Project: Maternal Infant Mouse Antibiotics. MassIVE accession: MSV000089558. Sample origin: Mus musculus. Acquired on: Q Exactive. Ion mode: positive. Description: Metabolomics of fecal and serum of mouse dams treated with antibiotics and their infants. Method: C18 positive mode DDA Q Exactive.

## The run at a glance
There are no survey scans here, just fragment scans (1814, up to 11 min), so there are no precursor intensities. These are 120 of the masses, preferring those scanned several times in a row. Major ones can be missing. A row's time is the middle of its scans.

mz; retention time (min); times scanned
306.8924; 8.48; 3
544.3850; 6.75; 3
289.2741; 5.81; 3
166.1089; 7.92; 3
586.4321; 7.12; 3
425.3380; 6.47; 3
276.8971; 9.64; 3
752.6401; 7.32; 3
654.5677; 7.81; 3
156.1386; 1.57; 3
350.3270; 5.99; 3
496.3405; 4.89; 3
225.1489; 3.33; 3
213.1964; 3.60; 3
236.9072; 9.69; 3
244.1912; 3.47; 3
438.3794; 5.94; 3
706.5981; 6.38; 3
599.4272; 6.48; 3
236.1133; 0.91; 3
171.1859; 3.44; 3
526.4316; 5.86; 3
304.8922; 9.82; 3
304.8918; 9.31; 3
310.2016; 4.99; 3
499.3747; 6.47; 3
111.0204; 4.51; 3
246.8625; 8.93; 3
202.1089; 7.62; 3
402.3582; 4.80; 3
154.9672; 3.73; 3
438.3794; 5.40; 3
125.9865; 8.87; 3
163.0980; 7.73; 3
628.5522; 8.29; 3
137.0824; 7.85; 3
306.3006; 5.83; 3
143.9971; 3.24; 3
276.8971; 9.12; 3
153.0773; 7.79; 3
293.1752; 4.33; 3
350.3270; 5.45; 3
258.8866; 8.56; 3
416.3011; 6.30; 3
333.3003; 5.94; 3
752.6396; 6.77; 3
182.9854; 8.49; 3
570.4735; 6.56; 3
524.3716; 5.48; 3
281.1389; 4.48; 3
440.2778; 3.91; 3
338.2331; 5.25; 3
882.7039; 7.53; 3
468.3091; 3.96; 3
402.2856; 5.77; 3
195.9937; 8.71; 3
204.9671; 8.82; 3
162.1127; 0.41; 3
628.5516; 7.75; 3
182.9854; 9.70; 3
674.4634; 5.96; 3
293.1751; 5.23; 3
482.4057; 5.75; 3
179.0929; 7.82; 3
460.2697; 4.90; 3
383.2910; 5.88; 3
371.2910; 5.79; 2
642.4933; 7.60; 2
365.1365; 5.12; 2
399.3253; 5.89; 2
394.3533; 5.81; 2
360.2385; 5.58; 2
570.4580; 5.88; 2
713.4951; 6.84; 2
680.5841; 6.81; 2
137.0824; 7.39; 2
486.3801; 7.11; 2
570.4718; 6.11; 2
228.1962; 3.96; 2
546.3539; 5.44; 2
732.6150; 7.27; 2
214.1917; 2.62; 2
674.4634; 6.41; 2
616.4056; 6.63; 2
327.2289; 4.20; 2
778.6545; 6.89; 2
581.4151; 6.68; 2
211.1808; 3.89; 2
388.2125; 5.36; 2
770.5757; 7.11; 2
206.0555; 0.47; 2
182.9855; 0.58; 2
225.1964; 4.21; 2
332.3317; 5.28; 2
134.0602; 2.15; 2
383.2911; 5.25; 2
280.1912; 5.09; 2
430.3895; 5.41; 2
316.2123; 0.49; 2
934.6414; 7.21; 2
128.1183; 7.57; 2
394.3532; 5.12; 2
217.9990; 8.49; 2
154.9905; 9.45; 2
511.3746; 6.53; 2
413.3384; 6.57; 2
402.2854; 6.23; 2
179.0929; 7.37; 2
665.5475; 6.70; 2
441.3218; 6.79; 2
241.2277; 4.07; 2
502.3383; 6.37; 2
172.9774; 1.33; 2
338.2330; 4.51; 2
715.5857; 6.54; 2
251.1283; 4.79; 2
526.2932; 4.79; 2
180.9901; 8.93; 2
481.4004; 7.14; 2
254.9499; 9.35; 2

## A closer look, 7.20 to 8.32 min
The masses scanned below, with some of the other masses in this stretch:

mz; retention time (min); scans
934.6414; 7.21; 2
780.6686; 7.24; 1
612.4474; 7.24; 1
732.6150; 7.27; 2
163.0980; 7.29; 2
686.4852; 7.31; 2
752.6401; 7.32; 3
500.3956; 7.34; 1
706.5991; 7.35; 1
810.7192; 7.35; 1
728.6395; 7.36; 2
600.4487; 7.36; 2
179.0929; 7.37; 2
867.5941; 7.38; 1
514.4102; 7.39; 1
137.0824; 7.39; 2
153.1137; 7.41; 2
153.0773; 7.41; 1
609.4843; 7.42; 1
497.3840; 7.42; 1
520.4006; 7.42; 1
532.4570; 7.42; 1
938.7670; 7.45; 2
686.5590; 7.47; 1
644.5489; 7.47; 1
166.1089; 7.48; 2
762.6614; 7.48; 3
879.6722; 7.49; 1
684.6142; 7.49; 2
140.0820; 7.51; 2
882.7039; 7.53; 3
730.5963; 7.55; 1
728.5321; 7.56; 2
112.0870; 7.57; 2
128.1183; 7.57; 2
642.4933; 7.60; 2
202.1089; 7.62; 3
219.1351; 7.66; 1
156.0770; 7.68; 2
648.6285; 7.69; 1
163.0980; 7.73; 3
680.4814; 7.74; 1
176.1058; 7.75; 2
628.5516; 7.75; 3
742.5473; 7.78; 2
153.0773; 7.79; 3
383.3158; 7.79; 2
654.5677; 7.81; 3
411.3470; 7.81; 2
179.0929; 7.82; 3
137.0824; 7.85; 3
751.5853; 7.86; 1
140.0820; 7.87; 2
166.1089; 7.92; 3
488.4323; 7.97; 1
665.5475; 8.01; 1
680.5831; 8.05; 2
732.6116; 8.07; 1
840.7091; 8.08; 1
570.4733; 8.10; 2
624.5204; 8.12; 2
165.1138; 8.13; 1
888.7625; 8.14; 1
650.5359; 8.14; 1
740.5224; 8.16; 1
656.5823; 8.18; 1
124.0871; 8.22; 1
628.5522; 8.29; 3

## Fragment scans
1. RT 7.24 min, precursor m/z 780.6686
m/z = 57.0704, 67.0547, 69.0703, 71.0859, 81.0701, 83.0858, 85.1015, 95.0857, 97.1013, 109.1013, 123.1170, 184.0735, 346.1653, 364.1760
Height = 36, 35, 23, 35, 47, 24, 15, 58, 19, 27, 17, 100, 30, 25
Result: Fragments with one fitting formula: 123.1170 C9H15+, 109.1013 C8H13+, 97.1013 C7H13+, 95.0857 C7H11+, 85.1015 C6H13+, 83.0858 C6H11+, 81.0701 C6H9+, 71.0859 C5H11+, 69.0703 C5H9+, 67.0547 C5H7+.

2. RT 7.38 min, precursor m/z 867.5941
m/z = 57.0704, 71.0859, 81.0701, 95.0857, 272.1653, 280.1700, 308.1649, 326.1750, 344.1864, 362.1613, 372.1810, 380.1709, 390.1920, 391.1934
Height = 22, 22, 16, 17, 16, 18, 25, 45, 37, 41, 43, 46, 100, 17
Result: Fragments with one fitting formula: 95.0857 C7H11+, 81.0701 C6H9+, 71.0859 C5H11+, 57.0704 C4H9+.

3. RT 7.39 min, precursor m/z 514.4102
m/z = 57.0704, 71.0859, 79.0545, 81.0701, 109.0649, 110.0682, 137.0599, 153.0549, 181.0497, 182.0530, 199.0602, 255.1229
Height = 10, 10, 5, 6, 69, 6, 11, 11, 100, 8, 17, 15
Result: Fragments with one fitting formula: 153.0549 C8H9O3+, 137.0599 C8H9O2+, 109.0649 C7H9O+, 81.0701 C6H9+, 79.0545 C6H7+, 71.0859 C5H11+, 57.0704 C4H9+.

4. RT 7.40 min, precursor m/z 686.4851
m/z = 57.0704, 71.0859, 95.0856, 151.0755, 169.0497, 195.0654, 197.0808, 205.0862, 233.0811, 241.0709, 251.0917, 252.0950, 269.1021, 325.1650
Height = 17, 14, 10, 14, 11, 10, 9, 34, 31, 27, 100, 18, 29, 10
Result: Best ion formula, uncertain: C37H68NO10+.
Fragment ions:
- m/z 325.1650 C17H25O6+
- m/z 269.1021 C13H17O6+
- m/z 251.0917 C13H15O5+
- m/z 241.0709 C11H13O6+
- m/z 233.0811 C13H13O4+
- m/z 205.0862 C12H13O3+
- m/z 197.0808 C10H13O4+
- m/z 195.0654 C10H11O4+
- m/z 169.0497 C8H9O4+
- m/z 151.0755 C9H11O2+
- m/z 95.0856 C7H11+
- m/z 71.0859 C5H11+
- m/z 57.0704 C4H9+

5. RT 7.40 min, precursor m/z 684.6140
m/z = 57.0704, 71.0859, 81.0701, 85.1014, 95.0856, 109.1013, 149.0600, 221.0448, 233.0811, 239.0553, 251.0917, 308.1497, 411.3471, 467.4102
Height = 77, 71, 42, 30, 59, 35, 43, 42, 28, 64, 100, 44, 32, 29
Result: Ion formula C41H82NO6+; adduct and structure open. Likely class: Glycerolipids.
Fragment ions:
- m/z 467.4102 C29H55O4+
- m/z 411.3471 C25H47O4+
- m/z 149.0600 C9H9O2+
- m/z 109.1013 C8H13+
- m/z 95.0856 C7H11+
- m/z 85.1014 C6H13+
- m/z 81.0701 C6H9+
- m/z 71.0859 C5H11+
- m/z 57.0704 C4H9+

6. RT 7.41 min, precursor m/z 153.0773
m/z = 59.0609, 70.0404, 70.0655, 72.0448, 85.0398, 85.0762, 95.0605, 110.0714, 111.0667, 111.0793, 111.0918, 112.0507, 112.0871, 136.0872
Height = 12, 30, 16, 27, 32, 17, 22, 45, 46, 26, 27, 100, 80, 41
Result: Best ion formula, uncertain: C6H9N4O+.
Fragment ions:
- m/z 112.0507 C4H6N3O+ (C2H3N lost)
- m/z 111.0667 C4H7N4+ (C2H2O lost)
- m/z 110.0714 C5H8N3+ (HNCO lost)
- m/z 95.0605 C5H7N2+ (CH2N2O lost)
- m/z 85.0762 C4H9N2+ (C2N2O lost)
- m/z 85.0398 C3H5N2O+ (C3H4N2 lost)
- m/z 72.0448 C3H6NO+ (C3H3N3 lost)
- m/z 70.0655 C4H8N+ (C2HN3O lost)
- m/z 59.0609 C2H7N2+ (C4H2N2O lost)

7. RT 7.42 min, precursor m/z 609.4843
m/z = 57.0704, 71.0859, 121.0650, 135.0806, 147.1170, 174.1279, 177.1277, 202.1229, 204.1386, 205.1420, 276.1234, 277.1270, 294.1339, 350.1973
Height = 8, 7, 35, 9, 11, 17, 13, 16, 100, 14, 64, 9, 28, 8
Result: Ranked ion formulas (unconfirmed): C35H65N2O6+, score 0.88. Assuming C35H65N2O6+: fragment formulas: 294.1339 C15H20NO5+, 276.1234 C15H18NO4+, 204.1386 C13H18NO+, 202.1229 C13H16NO+, 177.1277 C12H17O+, 174.1279 C12H16N+, 147.1170 C11H15+, 135.0806 C9H11O+, 121.0650 C8H9O+, 71.0859 C5H11+, 57.0704 C4H9+.

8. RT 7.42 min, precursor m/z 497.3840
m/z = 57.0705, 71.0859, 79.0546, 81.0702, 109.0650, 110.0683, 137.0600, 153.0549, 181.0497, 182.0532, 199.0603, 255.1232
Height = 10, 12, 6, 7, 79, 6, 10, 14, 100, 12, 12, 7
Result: Best ion formula, uncertain: C29H53O6+.
Possible structures for C29H52O6 [M+H]+ (probability):
- 2,3-bis(decoxycarbonyl)cyclohexane-1-carboxylic acid, CCCCCCCCCCOC(=O)C1CCCC(C(=O)O)C1C(=O)OCCCCCCCCCC 4%
- CC(C)CCCCCCCOC(=O)C1CCCC(C(=O)O)C1C(=O)OCCCCCCCC(C)C 4%
- 2,6-bis(decoxycarbonyl)cyclohexane-1-carboxylic acid, CCCCCCCCCCOC(=O)C1CCCC(C(=O)OCCCCCCCCCC)C1C(=O)O 4%
- CC(C)CCCCCCCOC(=O)C1CCC(C(=O)O)CC1C(=O)OCCCCCCCC(C)C 4%
- something else 84%
Fragment ions:
- m/z 255.1232 C13H19O5+
- m/z 199.0603 C9H11O5+
- m/z 181.0497 C9H9O4+
- m/z 153.0549 C8H9O3+
- m/z 137.0600 C8H9O2+
- m/z 109.0650 C7H9O+
- m/z 81.0702 C6H9+
- m/z 79.0546 C6H7+
- m/z 71.0859 C5H11+
- m/z 57.0705 C4H9+

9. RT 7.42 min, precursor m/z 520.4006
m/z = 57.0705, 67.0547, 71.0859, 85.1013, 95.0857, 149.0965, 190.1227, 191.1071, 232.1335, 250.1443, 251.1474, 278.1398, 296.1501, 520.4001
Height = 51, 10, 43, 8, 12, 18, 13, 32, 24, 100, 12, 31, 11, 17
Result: Best ion formula, uncertain: C31H54NO5+.
Fragment ions:
- m/z 520.4001 C31H54NO5+ precursor
- m/z 296.1501 C15H22NO5+
- m/z 278.1398 C15H20NO4+
- m/z 250.1443 C14H20NO3+
- m/z 232.1335 C14H18NO2+
- m/z 191.1071 C12H15O2+
- m/z 190.1227 C12H16NO+
- m/z 149.0965 C10H13O+
- m/z 95.0857 C7H11+
- m/z 85.1013 C6H13+
- m/z 71.0859 C5H11+
- m/z 67.0547 C5H7+
- m/z 57.0705 C4H9+

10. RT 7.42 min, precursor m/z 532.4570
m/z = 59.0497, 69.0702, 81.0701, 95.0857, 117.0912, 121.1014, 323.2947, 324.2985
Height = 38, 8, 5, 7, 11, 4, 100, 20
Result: Likely formula C30H58O6 ([M+NH4]+, ion C30H62NO6+). Some main peaks are unassigned, so the spectrum may be mixed.

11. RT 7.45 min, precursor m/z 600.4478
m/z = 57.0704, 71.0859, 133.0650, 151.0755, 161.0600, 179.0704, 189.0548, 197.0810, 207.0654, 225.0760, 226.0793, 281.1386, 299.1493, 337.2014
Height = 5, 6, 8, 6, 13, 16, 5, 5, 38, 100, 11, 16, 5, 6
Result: Likely formula C33H58O8 ([M+NH4]+, ion C33H62NO8+).
Fragment ions:
- m/z 299.1493 C15H23O6+
- m/z 281.1386 C15H21O5+
- m/z 225.0760 C11H13O5+
- m/z 207.0654 C11H11O4+
- m/z 197.0810 C10H13O4+
- m/z 189.0548 C11H9O3+
- m/z 179.0704 C10H11O3+
- m/z 161.0600 C10H9O2+
- m/z 151.0755 C9H11O2+
- m/z 133.0650 C9H9O+
- m/z 71.0859 C5H11+
- m/z 57.0704 C4H9+

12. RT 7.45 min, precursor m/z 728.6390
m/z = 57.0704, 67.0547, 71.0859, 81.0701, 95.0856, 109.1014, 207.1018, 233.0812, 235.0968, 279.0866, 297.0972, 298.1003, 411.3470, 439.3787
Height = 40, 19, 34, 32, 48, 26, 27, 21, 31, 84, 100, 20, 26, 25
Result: Best ion formula, uncertain: C43H86NO7+. Another ion of the same compound would help confirm this.
Fragment ions:
- m/z 439.3787 C27H51O4+
- m/z 411.3470 C25H47O4+
- m/z 235.0968 C13H15O4+
- m/z 207.1018 C12H15O3+
- m/z 109.1014 C8H13+
- m/z 95.0856 C7H11+
- m/z 81.0701 C6H9+
- m/z 71.0859 C5H11+
- m/z 67.0547 C5H7+
- m/z 57.0704 C4H9+

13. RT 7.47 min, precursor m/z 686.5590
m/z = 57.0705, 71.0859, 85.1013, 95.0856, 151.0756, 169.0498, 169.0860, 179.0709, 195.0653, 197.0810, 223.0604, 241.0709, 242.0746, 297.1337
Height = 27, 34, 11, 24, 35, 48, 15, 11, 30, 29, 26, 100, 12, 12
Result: Fragments with one fitting formula: 169.0498 C8H9O4+, 151.0756 C9H11O2+, 95.0856 C7H11+, 85.1013 C6H13+, 71.0859 C5H11+.

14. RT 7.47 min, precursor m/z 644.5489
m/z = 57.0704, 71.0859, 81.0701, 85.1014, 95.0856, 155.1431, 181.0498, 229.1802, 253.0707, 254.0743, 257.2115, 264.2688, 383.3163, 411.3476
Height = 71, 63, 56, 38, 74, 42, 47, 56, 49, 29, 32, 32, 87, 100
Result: Ion formula C37H74NO7+; adduct and structure open. Likely class: Glycerolipids.
Fragment ions:
- m/z 411.3476 C25H47O4+
- m/z 383.3163 C23H43O4+
- m/z 264.2688 C18H34N+
- m/z 257.2115 C15H29O3+
- m/z 229.1802 C13H25O3+
- m/z 181.0498 C9H9O4+
- m/z 155.1431 C10H19O+
- m/z 95.0856 C7H11+
- m/z 85.1014 C6H13+
- m/z 81.0701 C6H9+
- m/z 71.0859 C5H11+
- m/z 57.0704 C4H9+

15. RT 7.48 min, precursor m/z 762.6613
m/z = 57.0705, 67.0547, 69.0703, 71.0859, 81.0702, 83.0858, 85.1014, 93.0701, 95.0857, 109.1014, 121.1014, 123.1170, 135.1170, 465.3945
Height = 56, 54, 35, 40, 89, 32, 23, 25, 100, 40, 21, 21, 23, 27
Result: Likely formula C47H84O6 ([M+NH4]+, ion C47H88NO6+).
Fragment ions:
- m/z 465.3945 C29H53O4+
- m/z 135.1170 C10H15+
- m/z 123.1170 C9H15+
- m/z 121.1014 C9H13+
- m/z 109.1014 C8H13+
- m/z 95.0857 C7H11+
- m/z 93.0701 C7H9+
- m/z 85.1014 C6H13+
- m/z 83.0858 C6H11+
- m/z 81.0702 C6H9+
- m/z 71.0859 C5H11+
- m/z 69.0703 C5H9+
- m/z 67.0547 C5H7+
- m/z 57.0705 C4H9+

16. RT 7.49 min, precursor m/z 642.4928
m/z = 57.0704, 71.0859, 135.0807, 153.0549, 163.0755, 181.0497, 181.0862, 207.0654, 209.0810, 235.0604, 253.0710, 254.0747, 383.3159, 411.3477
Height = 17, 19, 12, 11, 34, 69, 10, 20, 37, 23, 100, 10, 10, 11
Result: Fragments with one fitting formula: 153.0549 C8H9O3+, 135.0807 C9H11O+, 71.0859 C5H11+, 57.0704 C4H9+.

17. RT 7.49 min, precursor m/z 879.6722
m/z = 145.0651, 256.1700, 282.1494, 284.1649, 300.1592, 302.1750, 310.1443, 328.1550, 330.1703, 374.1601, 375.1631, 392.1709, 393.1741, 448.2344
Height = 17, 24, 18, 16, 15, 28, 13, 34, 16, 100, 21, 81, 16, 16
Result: Unassigned.

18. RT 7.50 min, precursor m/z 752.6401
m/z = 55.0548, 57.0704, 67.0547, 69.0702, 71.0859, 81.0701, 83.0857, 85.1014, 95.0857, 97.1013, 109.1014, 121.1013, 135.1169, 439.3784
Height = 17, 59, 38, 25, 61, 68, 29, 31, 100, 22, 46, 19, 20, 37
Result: Best ion formula, uncertain: C45H86NO7+.
Fragment ions:
- m/z 439.3784 C27H51O4+
- m/z 135.1169 C10H15+
- m/z 121.1013 C9H13+
- m/z 109.1014 C8H13+
- m/z 97.1013 C7H13+
- m/z 95.0857 C7H11+
- m/z 85.1014 C6H13+
- m/z 83.0857 C6H11+
- m/z 81.0701 C6H9+
- m/z 71.0859 C5H11+
- m/z 69.0702 C5H9+
- m/z 67.0547 C5H7+
- m/z 57.0704 C4H9+
- m/z 55.0548 C4H7+

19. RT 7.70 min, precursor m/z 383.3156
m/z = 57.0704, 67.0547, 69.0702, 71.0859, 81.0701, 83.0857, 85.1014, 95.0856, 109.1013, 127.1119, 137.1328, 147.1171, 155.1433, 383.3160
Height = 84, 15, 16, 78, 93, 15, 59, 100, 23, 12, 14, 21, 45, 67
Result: Ion formula C23H43O4+; adduct and structure open.
Fragment ions:
- m/z 383.3160 C23H43O4+ precursor
- m/z 155.1433 C10H19O+
- m/z 147.1171 C11H15+
- m/z 137.1328 C10H17+
- m/z 127.1119 C8H15O+
- m/z 109.1013 C8H13+
- m/z 95.0856 C7H11+
- m/z 85.1014 C6H13+
- m/z 83.0857 C6H11+
- m/z 81.0701 C6H9+
- m/z 71.0859 C5H11+
- m/z 69.0702 C5H9+
- m/z 67.0547 C5H7+
- m/z 57.0704 C4H9+

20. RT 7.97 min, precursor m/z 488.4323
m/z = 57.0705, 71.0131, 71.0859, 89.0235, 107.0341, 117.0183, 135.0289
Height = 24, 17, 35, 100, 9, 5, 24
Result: Likely formula C28H54O5 ([M+NH4]+, ion C28H58NO5+).
Fragment ions:
- m/z 135.0289 C4H7O5+
- m/z 117.0183 C4H5O4+
- m/z 107.0341 C3H7O4+
- m/z 89.0235 C3H5O3+
- m/z 71.0859 C5H11+
- m/z 71.0131 C3H3O2+
- m/z 57.0705 C4H9+

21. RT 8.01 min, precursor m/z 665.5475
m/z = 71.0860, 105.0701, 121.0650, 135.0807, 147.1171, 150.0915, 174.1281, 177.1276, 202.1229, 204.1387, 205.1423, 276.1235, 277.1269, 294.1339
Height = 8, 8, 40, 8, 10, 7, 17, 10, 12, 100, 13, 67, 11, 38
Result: Ion formula C39H73N2O6+; adduct and structure open. Another ion of the same compound would help confirm this.
Fragment ions:
- m/z 294.1339 C15H20NO5+
- m/z 276.1235 C15H18NO4+
- m/z 204.1387 C13H18NO+
- m/z 202.1229 C13H16NO+
- m/z 177.1276 C12H17O+
- m/z 174.1281 C12H16N+
- m/z 150.0915 C9H12NO+
- m/z 147.1171 C11H15+
- m/z 135.0807 C9H11O+
- m/z 121.0650 C8H9O+
- m/z 105.0701 C8H9+
- m/z 71.0860 C5H11+

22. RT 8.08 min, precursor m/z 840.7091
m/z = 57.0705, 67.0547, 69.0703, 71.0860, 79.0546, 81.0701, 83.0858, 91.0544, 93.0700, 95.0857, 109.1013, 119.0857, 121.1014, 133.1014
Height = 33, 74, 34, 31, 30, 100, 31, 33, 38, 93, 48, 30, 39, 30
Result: Likely formula C53H90O6 ([M+NH4]+, ion C53H94NO6+).
Fragment ions:
- m/z 133.1014 C10H13+
- m/z 121.1014 C9H13+
- m/z 119.0857 C9H11+
- m/z 109.1013 C8H13+
- m/z 95.0857 C7H11+
- m/z 93.0700 C7H9+
- m/z 91.0544 C7H7+
- m/z 83.0858 C6H11+
- m/z 81.0701 C6H9+
- m/z 79.0546 C6H7+
- m/z 71.0860 C5H11+
- m/z 69.0703 C5H9+
- m/z 67.0547 C5H7+
- m/z 57.0705 C4H9+

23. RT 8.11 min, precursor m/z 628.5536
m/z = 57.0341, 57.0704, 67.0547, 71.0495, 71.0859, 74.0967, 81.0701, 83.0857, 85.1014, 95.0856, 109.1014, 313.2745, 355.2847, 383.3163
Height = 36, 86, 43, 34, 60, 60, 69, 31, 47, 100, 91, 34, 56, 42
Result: Ion formula C37H74NO6+; adduct and structure open.
Fragment ions:
- m/z 383.3163 C23H43O4+
- m/z 355.2847 C21H39O4+
- m/z 313.2745 C19H37O3+
- m/z 109.1014 C8H13+
- m/z 95.0856 C7H11+
- m/z 85.1014 C6H13+
- m/z 83.0857 C6H11+
- m/z 81.0701 C6H9+
- m/z 71.0859 C5H11+
- m/z 71.0495 C4H7O+
- m/z 67.0547 C5H7+
- m/z 57.0704 C4H9+
- m/z 57.0341 C3H5O+

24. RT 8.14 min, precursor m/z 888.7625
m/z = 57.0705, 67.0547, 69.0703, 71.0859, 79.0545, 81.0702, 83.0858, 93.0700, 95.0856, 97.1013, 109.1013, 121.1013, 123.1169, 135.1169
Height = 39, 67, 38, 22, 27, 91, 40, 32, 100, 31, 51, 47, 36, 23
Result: Likely formula C55H98O7 ([M+NH4]+, ion C55H102NO7+).
Fragment ions:
- m/z 135.1169 C10H15+
- m/z 123.1169 C9H15+
- m/z 121.1013 C9H13+
- m/z 109.1013 C8H13+
- m/z 97.1013 C7H13+
- m/z 95.0856 C7H11+
- m/z 93.0700 C7H9+
- m/z 83.0858 C6H11+
- m/z 81.0702 C6H9+
- m/z 79.0545 C6H7+
- m/z 71.0859 C5H11+
- m/z 69.0703 C5H9+
- m/z 67.0547 C5H7+
- m/z 57.0705 C4H9+

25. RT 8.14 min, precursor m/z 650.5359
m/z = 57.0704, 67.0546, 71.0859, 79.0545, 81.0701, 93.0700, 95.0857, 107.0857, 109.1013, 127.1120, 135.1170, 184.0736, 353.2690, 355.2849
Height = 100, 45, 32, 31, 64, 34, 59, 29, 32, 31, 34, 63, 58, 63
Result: Lipid: TG 36:3 (C39H68O6, [M+NH4]+).
Fragment ions:
- m/z 355.2849 C21H39O4+
- m/z 353.2690 C21H37O4+
- m/z 135.1170 C10H15+
- m/z 127.1120 C8H15O+
- m/z 109.1013 C8H13+
- m/z 107.0857 C8H11+
- m/z 95.0857 C7H11+
- m/z 93.0700 C7H9+
- m/z 81.0701 C6H9+
- m/z 79.0545 C6H7+
- m/z 71.0859 C5H11+
- m/z 67.0546 C5H7+
- m/z 57.0704 C4H9+

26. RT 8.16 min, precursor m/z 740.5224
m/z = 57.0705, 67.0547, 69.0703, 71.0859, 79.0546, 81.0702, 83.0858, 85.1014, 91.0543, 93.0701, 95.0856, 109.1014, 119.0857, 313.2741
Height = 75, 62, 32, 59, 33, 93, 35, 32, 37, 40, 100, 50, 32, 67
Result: Ion formula C41H75NO8P+; adduct and structure open. Likely class: Glycerophospholipids.
Fragment ions:
- m/z 313.2741 C19H37O3+
- m/z 119.0857 C9H11+
- m/z 109.1014 C8H13+
- m/z 95.0856 C7H11+
- m/z 93.0701 C7H9+
- m/z 91.0543 C7H7+
- m/z 85.1014 C6H13+
- m/z 83.0858 C6H11+
- m/z 81.0702 C6H9+
- m/z 79.0546 C6H7+
- m/z 71.0859 C5H11+
- m/z 69.0703 C5H9+
- m/z 67.0547 C5H7+
- m/z 57.0705 C4H9+

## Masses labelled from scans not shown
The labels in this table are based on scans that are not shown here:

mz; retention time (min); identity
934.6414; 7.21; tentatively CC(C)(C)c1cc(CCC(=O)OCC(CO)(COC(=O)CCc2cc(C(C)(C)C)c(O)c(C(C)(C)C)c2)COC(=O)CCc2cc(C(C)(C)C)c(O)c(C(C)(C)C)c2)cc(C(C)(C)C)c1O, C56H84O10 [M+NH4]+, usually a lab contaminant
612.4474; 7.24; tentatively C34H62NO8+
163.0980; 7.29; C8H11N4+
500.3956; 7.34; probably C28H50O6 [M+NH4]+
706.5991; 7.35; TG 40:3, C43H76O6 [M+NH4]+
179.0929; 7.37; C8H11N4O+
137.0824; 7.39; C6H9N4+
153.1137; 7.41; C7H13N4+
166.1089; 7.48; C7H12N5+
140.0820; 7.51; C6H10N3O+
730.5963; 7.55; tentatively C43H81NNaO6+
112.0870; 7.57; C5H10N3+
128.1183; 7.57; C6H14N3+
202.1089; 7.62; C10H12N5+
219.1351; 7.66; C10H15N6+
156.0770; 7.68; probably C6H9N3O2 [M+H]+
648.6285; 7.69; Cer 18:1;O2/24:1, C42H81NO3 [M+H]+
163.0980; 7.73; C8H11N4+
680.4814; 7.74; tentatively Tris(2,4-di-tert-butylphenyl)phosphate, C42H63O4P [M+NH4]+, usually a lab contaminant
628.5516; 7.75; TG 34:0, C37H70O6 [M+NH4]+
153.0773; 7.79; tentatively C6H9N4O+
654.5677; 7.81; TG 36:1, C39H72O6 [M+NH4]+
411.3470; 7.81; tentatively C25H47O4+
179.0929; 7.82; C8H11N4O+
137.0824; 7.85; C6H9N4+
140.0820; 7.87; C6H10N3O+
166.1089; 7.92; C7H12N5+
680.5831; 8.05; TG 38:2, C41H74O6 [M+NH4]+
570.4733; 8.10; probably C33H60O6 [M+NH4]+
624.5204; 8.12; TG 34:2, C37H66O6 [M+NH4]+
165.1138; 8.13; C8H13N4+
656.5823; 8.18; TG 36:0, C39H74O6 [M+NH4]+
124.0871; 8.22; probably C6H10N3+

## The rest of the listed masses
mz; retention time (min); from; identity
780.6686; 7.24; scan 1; no label
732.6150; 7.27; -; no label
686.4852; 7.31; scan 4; tentatively C37H68NO10+
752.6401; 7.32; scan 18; tentatively C45H86NO7+
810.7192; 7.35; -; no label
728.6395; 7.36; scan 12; tentatively C43H86NO7+
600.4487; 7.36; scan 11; probably C33H58O8 [M+NH4]+
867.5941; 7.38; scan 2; no label
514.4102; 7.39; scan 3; no label
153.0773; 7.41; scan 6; tentatively C6H9N4O+
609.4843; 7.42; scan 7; no label
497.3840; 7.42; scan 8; tentatively C29H53O6+
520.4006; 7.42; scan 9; tentatively C31H54NO5+
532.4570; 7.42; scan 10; probably C30H58O6 [M+NH4]+ (the spectrum may be mixed)
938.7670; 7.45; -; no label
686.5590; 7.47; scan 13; no label
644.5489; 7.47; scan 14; C37H74NO7+
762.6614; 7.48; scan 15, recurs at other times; probably C47H84O6 [M+NH4]+ (perhaps background, or a peak's tail)
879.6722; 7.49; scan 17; no label
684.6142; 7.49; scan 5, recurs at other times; C41H82NO6+ (perhaps background, or a peak's tail)
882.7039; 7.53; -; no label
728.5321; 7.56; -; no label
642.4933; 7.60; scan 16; no label
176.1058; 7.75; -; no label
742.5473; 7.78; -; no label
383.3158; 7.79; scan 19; C23H43O4+
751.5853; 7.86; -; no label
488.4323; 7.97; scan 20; probably C28H54O5 [M+NH4]+
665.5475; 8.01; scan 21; probably C39H73N2O6+
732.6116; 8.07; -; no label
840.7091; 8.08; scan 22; probably C53H90O6 [M+NH4]+
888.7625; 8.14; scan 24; probably C55H98O7 [M+NH4]+
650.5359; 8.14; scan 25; TG 36:3, C39H68O6 [M+NH4]+
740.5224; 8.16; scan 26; C41H75NO8P+
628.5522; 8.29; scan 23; C37H74NO6+